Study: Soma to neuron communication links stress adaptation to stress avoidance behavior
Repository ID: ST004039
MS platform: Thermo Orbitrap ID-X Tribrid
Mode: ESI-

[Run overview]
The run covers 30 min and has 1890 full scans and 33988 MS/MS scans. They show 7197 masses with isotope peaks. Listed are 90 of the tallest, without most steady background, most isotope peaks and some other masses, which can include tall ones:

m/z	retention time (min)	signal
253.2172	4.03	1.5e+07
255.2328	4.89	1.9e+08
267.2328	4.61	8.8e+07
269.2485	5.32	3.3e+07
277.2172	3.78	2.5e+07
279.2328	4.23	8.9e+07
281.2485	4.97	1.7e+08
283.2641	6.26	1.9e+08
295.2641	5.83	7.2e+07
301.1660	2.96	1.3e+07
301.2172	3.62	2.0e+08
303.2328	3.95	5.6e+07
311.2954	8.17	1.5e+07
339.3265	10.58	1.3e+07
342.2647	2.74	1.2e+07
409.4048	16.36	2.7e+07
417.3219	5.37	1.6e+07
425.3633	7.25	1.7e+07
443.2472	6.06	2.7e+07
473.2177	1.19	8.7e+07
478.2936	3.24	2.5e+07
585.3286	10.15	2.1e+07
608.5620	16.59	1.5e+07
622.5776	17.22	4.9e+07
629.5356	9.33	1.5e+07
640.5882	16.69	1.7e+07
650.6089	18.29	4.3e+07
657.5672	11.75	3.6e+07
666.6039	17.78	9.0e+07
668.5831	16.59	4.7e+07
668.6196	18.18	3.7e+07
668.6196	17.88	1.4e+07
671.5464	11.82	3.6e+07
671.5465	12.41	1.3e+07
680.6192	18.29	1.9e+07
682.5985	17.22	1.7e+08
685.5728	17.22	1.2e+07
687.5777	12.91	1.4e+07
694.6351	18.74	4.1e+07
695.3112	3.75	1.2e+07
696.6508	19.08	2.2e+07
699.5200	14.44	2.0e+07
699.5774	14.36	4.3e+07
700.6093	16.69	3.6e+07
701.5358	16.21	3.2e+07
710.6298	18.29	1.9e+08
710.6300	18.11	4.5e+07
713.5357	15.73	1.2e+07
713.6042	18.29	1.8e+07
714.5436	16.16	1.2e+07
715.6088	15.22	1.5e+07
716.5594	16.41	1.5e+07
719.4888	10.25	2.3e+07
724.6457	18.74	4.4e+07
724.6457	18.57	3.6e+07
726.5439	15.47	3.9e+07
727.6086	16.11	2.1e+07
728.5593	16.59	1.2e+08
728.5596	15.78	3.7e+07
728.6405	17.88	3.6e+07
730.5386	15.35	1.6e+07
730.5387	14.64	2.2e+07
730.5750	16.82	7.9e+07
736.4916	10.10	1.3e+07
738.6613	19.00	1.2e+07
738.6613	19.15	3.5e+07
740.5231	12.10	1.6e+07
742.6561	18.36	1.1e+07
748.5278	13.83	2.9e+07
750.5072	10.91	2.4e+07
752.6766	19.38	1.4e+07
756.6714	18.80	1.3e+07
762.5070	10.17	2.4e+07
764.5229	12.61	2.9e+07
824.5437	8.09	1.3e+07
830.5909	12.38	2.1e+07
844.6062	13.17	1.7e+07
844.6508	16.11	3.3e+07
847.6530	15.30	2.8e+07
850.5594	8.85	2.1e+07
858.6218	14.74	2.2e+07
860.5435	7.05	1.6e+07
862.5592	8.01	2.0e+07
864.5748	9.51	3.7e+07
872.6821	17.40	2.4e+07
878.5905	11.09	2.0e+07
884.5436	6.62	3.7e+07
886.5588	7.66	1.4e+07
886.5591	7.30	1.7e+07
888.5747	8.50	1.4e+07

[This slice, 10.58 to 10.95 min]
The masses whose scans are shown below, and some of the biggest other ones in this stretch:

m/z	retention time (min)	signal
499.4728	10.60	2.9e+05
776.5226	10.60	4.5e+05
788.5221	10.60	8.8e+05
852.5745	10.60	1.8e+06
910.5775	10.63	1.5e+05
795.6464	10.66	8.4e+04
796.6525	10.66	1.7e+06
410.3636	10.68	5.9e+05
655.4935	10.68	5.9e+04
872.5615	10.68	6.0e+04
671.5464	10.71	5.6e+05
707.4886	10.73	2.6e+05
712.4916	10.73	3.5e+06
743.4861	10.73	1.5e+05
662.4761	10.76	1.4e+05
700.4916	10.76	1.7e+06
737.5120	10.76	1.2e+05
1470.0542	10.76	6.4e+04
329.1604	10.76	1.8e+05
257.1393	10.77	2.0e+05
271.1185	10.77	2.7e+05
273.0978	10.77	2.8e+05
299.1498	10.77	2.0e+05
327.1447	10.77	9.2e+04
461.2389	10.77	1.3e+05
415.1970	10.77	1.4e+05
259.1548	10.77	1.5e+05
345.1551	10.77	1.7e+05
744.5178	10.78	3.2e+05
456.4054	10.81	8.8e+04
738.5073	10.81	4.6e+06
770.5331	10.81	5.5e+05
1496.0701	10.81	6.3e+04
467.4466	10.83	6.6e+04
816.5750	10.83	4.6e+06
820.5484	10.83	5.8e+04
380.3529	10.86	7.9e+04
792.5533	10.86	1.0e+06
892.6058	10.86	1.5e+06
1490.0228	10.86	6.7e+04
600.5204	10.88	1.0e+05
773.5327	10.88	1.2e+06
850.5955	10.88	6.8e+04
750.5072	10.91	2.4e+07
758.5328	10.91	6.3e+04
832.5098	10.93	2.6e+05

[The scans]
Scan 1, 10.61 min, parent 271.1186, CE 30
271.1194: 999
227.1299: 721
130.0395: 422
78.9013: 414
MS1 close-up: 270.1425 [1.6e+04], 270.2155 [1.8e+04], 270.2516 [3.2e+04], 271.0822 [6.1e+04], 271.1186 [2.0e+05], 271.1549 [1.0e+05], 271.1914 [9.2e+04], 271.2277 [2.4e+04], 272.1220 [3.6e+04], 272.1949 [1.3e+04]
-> Best ion formula, uncertain: C13H19O6-. A better scan would help confirm this. The spectrum may be mixed.

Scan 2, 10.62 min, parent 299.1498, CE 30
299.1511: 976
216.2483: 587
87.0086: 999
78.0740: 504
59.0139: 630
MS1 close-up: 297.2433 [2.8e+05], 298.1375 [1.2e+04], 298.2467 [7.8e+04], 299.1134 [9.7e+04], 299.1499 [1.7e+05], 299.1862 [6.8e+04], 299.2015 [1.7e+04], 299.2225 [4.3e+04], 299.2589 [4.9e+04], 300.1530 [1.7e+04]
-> The ion is C15H23O6-. A better scan would help confirm this. Confidence 0.94. The spectrum may be mixed.
Fragment ions: 59.0139: C2H3O2- | 87.0086: C3H3O3- | 299.1511: C15H23O6- precursor

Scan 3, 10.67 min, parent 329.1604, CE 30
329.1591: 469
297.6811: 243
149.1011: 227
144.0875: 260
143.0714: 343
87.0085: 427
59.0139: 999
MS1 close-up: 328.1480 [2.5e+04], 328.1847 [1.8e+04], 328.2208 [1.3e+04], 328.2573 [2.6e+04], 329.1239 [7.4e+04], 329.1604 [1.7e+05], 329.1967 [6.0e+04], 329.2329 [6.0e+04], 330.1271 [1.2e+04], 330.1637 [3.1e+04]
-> Best ion formula, uncertain: C16H25O7-. A better scan would help confirm this. Confidence 0.88. The spectrum may be mixed.
Fragment ions: 59.0139: C2H3O2- | 87.0085: C3H3O3- | 143.0714: C7H11O3- | 329.1591: C16H25O7- precursor

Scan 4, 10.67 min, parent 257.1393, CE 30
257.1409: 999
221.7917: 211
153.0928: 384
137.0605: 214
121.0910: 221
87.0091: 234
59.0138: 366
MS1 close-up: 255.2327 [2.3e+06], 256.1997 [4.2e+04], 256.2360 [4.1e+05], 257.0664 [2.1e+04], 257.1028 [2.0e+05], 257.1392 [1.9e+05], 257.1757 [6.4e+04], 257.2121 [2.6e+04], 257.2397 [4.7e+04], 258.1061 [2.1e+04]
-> The ion is C13H21O5-. Confidence 0.99.
Fragment ions: 59.0138: C2H3O2- | 87.0091: C3H3O3- | 137.0605: C8H9O2- | 153.0928: C9H13O2- | 257.1409: C13H21O5- precursor

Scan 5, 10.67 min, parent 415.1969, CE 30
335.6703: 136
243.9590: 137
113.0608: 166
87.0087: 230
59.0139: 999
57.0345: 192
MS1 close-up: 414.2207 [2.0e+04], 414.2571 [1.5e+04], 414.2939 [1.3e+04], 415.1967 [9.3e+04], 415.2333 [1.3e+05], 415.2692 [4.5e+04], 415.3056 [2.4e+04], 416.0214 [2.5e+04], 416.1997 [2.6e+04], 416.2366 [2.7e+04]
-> The ion is C20H31O9-. Confidence 0.98.
Fragment ions: 57.0345: C3H5O- | 59.0139: C2H3O2- | 87.0087: C3H3O3- | 113.0608: C6H9O2-

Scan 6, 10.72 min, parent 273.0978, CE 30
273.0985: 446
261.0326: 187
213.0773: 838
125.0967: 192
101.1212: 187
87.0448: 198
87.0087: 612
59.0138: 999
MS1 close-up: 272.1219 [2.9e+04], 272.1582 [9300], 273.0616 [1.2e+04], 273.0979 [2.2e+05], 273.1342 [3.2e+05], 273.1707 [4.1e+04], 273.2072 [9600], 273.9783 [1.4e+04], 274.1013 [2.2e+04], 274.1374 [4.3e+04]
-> The ion is C12H17O7-. Confidence 0.99.
Fragment ions: 59.0138: C2H3O2- | 87.0087: C3H3O3- | 87.0448: C4H7O2- | 125.0967: C8H13O- | 213.0773: C10H13O5- (loss of C2H4O2) | 273.0985: C12H17O7- precursor

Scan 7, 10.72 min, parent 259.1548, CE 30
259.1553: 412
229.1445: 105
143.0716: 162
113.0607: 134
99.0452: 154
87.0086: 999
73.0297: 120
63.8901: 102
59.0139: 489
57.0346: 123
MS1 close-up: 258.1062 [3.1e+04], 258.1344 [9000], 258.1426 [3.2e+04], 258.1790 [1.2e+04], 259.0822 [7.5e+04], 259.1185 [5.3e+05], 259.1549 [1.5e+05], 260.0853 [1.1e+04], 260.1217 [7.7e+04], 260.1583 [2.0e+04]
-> The ion is C13H23O5-. Confidence 1.00.
Fragment ions: 57.0346: C3H5O- | 59.0139: C2H3O2- | 73.0297: C3H5O2- | 87.0086: C3H3O3- | 99.0452: C5H7O2- | 113.0607: C6H9O2- | 143.0716: C7H11O3- | 229.1445: C12H21O4- (loss of CH2O) | 259.1553: C13H23O5- precursor

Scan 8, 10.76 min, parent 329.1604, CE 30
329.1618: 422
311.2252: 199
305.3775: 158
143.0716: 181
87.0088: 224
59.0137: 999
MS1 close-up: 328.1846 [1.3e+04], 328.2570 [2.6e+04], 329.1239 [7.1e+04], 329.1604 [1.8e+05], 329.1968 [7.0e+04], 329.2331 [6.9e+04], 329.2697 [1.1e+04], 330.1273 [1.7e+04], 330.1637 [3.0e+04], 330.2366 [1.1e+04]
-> The ion is C16H25O7-. A better scan would help confirm this. Confidence 0.96. The spectrum may be mixed.
Fragment ions: 59.0137: C2H3O2- | 87.0088: C3H3O3- | 143.0716: C7H11O3- | 329.1618: C16H25O7- precursor

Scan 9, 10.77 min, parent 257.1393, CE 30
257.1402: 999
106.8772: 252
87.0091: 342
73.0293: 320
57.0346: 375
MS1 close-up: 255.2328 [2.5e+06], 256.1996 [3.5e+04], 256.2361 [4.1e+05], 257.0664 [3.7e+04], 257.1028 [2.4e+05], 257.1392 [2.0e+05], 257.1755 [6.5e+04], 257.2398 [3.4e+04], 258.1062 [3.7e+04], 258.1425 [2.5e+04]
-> The ion is C13H21O5-. Confidence 0.97.
Fragment ions: 57.0346: C3H5O- | 73.0293: C3H5O2- | 87.0091: C3H3O3- | 257.1402: C13H21O5- precursor

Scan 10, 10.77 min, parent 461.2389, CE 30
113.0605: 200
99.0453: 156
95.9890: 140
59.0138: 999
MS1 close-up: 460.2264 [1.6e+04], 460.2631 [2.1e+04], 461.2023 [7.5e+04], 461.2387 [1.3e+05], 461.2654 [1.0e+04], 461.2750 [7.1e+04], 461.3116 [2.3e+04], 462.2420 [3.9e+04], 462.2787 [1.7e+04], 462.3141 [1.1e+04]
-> Best ion formula, uncertain: C22H37O10-. A better scan would help confirm this. Confidence 0.88. The spectrum may be mixed.
Fragment ions: 59.0138: C2H3O2- | 99.0453: C5H7O2- | 113.0605: C6H9O2-

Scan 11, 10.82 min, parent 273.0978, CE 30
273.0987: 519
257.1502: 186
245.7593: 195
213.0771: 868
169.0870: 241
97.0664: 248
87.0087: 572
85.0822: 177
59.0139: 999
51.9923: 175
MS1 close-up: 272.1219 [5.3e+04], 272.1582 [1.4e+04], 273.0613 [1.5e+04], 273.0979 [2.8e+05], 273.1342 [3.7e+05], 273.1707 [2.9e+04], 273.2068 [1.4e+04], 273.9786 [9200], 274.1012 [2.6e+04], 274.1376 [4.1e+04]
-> The ion is C12H17O7-. Confidence 0.99.
Fragment ions: 59.0139: C2H3O2- | 87.0087: C3H3O3- | 97.0664: C6H9O- | 169.0870: C9H13O3- | 213.0771: C10H13O5- (loss of C2H4O2) | 273.0987: C12H17O7- precursor

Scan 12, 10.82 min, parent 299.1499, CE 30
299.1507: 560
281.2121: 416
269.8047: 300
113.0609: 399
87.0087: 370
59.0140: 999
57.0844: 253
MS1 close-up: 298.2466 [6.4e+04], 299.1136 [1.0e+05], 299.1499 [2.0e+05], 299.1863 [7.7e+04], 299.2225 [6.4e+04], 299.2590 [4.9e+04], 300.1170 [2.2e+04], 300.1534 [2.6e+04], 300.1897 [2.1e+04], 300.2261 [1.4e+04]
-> The ion is C15H23O6-. A better scan would help confirm this. Confidence 0.96. The spectrum may be mixed.
Fragment ions: 59.0140: C2H3O2- | 87.0087: C3H3O3- | 113.0609: C6H9O2- | 299.1507: C15H23O6- precursor

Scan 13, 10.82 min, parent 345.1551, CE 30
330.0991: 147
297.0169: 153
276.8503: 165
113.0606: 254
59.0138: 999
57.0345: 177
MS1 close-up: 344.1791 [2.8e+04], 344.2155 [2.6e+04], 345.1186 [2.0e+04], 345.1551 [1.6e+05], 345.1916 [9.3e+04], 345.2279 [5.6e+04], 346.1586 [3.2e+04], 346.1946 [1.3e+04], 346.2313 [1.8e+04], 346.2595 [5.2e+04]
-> The ion is C16H25O8-. Confidence 0.97.
Fragment ions: 57.0345: C3H5O- | 59.0138: C2H3O2- | 113.0606: C6H9O2-

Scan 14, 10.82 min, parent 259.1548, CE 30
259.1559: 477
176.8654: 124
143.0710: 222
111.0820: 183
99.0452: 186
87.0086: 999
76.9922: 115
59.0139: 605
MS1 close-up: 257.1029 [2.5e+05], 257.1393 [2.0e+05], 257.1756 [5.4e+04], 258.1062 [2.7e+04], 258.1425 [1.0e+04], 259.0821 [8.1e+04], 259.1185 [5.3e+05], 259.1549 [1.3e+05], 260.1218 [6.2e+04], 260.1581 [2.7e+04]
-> The ion is C13H23O5-. Confidence 1.00.
Fragment ions: 59.0139: C2H3O2- | 87.0086: C3H3O3- | 99.0452: C5H7O2- | 111.0820: C7H11O- | 143.0710: C7H11O3- | 259.1559: C13H23O5- precursor

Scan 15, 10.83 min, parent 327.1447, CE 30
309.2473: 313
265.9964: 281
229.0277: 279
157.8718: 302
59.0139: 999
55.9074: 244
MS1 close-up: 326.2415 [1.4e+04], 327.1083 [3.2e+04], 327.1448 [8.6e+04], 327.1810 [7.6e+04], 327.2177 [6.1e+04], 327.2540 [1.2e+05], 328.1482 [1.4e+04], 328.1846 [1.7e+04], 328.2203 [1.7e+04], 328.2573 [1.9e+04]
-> The ion is C16H23O7-. A better scan would help confirm this. The spectrum may be mixed.

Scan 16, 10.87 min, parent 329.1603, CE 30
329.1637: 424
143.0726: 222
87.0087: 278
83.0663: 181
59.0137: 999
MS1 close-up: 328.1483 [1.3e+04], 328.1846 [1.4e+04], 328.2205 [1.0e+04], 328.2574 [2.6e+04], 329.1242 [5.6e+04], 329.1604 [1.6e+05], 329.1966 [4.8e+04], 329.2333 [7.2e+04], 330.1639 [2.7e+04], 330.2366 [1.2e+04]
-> The ion is C16H25O7-. A better scan would help confirm this. Confidence 0.95. The spectrum may be mixed.
Fragment ions: 59.0137: C2H3O2- | 87.0087: C3H3O3- | 329.1637: C16H25O7- precursor

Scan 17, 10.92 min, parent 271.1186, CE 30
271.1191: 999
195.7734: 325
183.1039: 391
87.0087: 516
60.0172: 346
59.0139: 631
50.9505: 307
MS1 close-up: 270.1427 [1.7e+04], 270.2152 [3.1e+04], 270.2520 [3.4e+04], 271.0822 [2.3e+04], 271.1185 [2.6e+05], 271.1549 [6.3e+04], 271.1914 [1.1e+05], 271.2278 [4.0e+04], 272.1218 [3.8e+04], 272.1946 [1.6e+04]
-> Best ion formula, uncertain: C13H19O6-. A better scan would help confirm this.

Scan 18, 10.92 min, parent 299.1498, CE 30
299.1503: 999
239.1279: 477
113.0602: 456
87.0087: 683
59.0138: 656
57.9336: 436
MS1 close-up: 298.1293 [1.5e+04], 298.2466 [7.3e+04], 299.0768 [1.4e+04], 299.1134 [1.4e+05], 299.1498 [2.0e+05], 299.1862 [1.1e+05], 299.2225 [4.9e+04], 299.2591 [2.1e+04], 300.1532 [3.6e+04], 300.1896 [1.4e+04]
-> Best ion formula, uncertain: C15H23O6-. Confidence 0.79. The spectrum may be mixed.
Fragment ions: 59.0138: C2H3O2- | 87.0087: C3H3O3- | 113.0602: C6H9O2- | 239.1279: C13H19O4- (loss of C2H4O2) | 299.1503: C15H23O6- precursor

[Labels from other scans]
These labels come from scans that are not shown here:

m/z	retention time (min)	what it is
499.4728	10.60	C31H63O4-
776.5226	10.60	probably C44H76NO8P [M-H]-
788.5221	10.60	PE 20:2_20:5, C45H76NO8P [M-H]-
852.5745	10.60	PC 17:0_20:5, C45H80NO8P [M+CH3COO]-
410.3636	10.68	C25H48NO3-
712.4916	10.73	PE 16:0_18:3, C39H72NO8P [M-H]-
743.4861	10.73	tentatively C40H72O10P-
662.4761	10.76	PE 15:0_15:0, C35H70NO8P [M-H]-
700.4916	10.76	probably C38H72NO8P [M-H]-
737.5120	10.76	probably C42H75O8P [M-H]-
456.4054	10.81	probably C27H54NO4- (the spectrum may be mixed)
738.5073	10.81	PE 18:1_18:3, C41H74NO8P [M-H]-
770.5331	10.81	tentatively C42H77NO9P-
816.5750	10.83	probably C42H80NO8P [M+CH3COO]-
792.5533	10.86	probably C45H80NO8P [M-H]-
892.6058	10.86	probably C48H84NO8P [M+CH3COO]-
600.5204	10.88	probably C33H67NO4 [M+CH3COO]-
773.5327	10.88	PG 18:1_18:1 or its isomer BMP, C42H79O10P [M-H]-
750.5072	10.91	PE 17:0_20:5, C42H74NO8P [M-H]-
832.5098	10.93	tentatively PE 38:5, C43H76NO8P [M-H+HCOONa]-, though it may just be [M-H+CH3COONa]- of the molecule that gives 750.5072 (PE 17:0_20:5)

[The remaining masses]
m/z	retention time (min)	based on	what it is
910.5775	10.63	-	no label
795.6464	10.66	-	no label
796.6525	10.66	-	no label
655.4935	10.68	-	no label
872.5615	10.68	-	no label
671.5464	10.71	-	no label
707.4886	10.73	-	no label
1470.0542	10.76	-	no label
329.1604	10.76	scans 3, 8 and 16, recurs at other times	tentatively C16H25O7- (the spectrum may be mixed) (perhaps background, or a peak's tail)
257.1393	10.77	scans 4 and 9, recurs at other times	C13H21O5- (perhaps background, or a peak's tail)
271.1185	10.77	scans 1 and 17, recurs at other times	tentatively C13H19O6- (the spectrum may be mixed) (perhaps background, or a peak's tail)
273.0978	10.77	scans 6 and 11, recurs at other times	C12H17O7- (perhaps background, or a peak's tail)
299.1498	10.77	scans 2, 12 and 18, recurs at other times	probably C15H23O6- (the spectrum may be mixed) (perhaps background, or a peak's tail)
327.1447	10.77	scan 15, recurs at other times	probably C16H23O7- (the spectrum may be mixed) (perhaps background, or a peak's tail)
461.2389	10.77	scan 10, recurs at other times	tentatively C22H37O10- (the spectrum may be mixed) (perhaps background, or a peak's tail)
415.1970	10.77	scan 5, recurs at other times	C20H31O9- (perhaps background, or a peak's tail)
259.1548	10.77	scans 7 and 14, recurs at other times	C13H23O5- (perhaps background, or a peak's tail)
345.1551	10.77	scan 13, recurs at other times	C16H25O8- (perhaps background, or a peak's tail)
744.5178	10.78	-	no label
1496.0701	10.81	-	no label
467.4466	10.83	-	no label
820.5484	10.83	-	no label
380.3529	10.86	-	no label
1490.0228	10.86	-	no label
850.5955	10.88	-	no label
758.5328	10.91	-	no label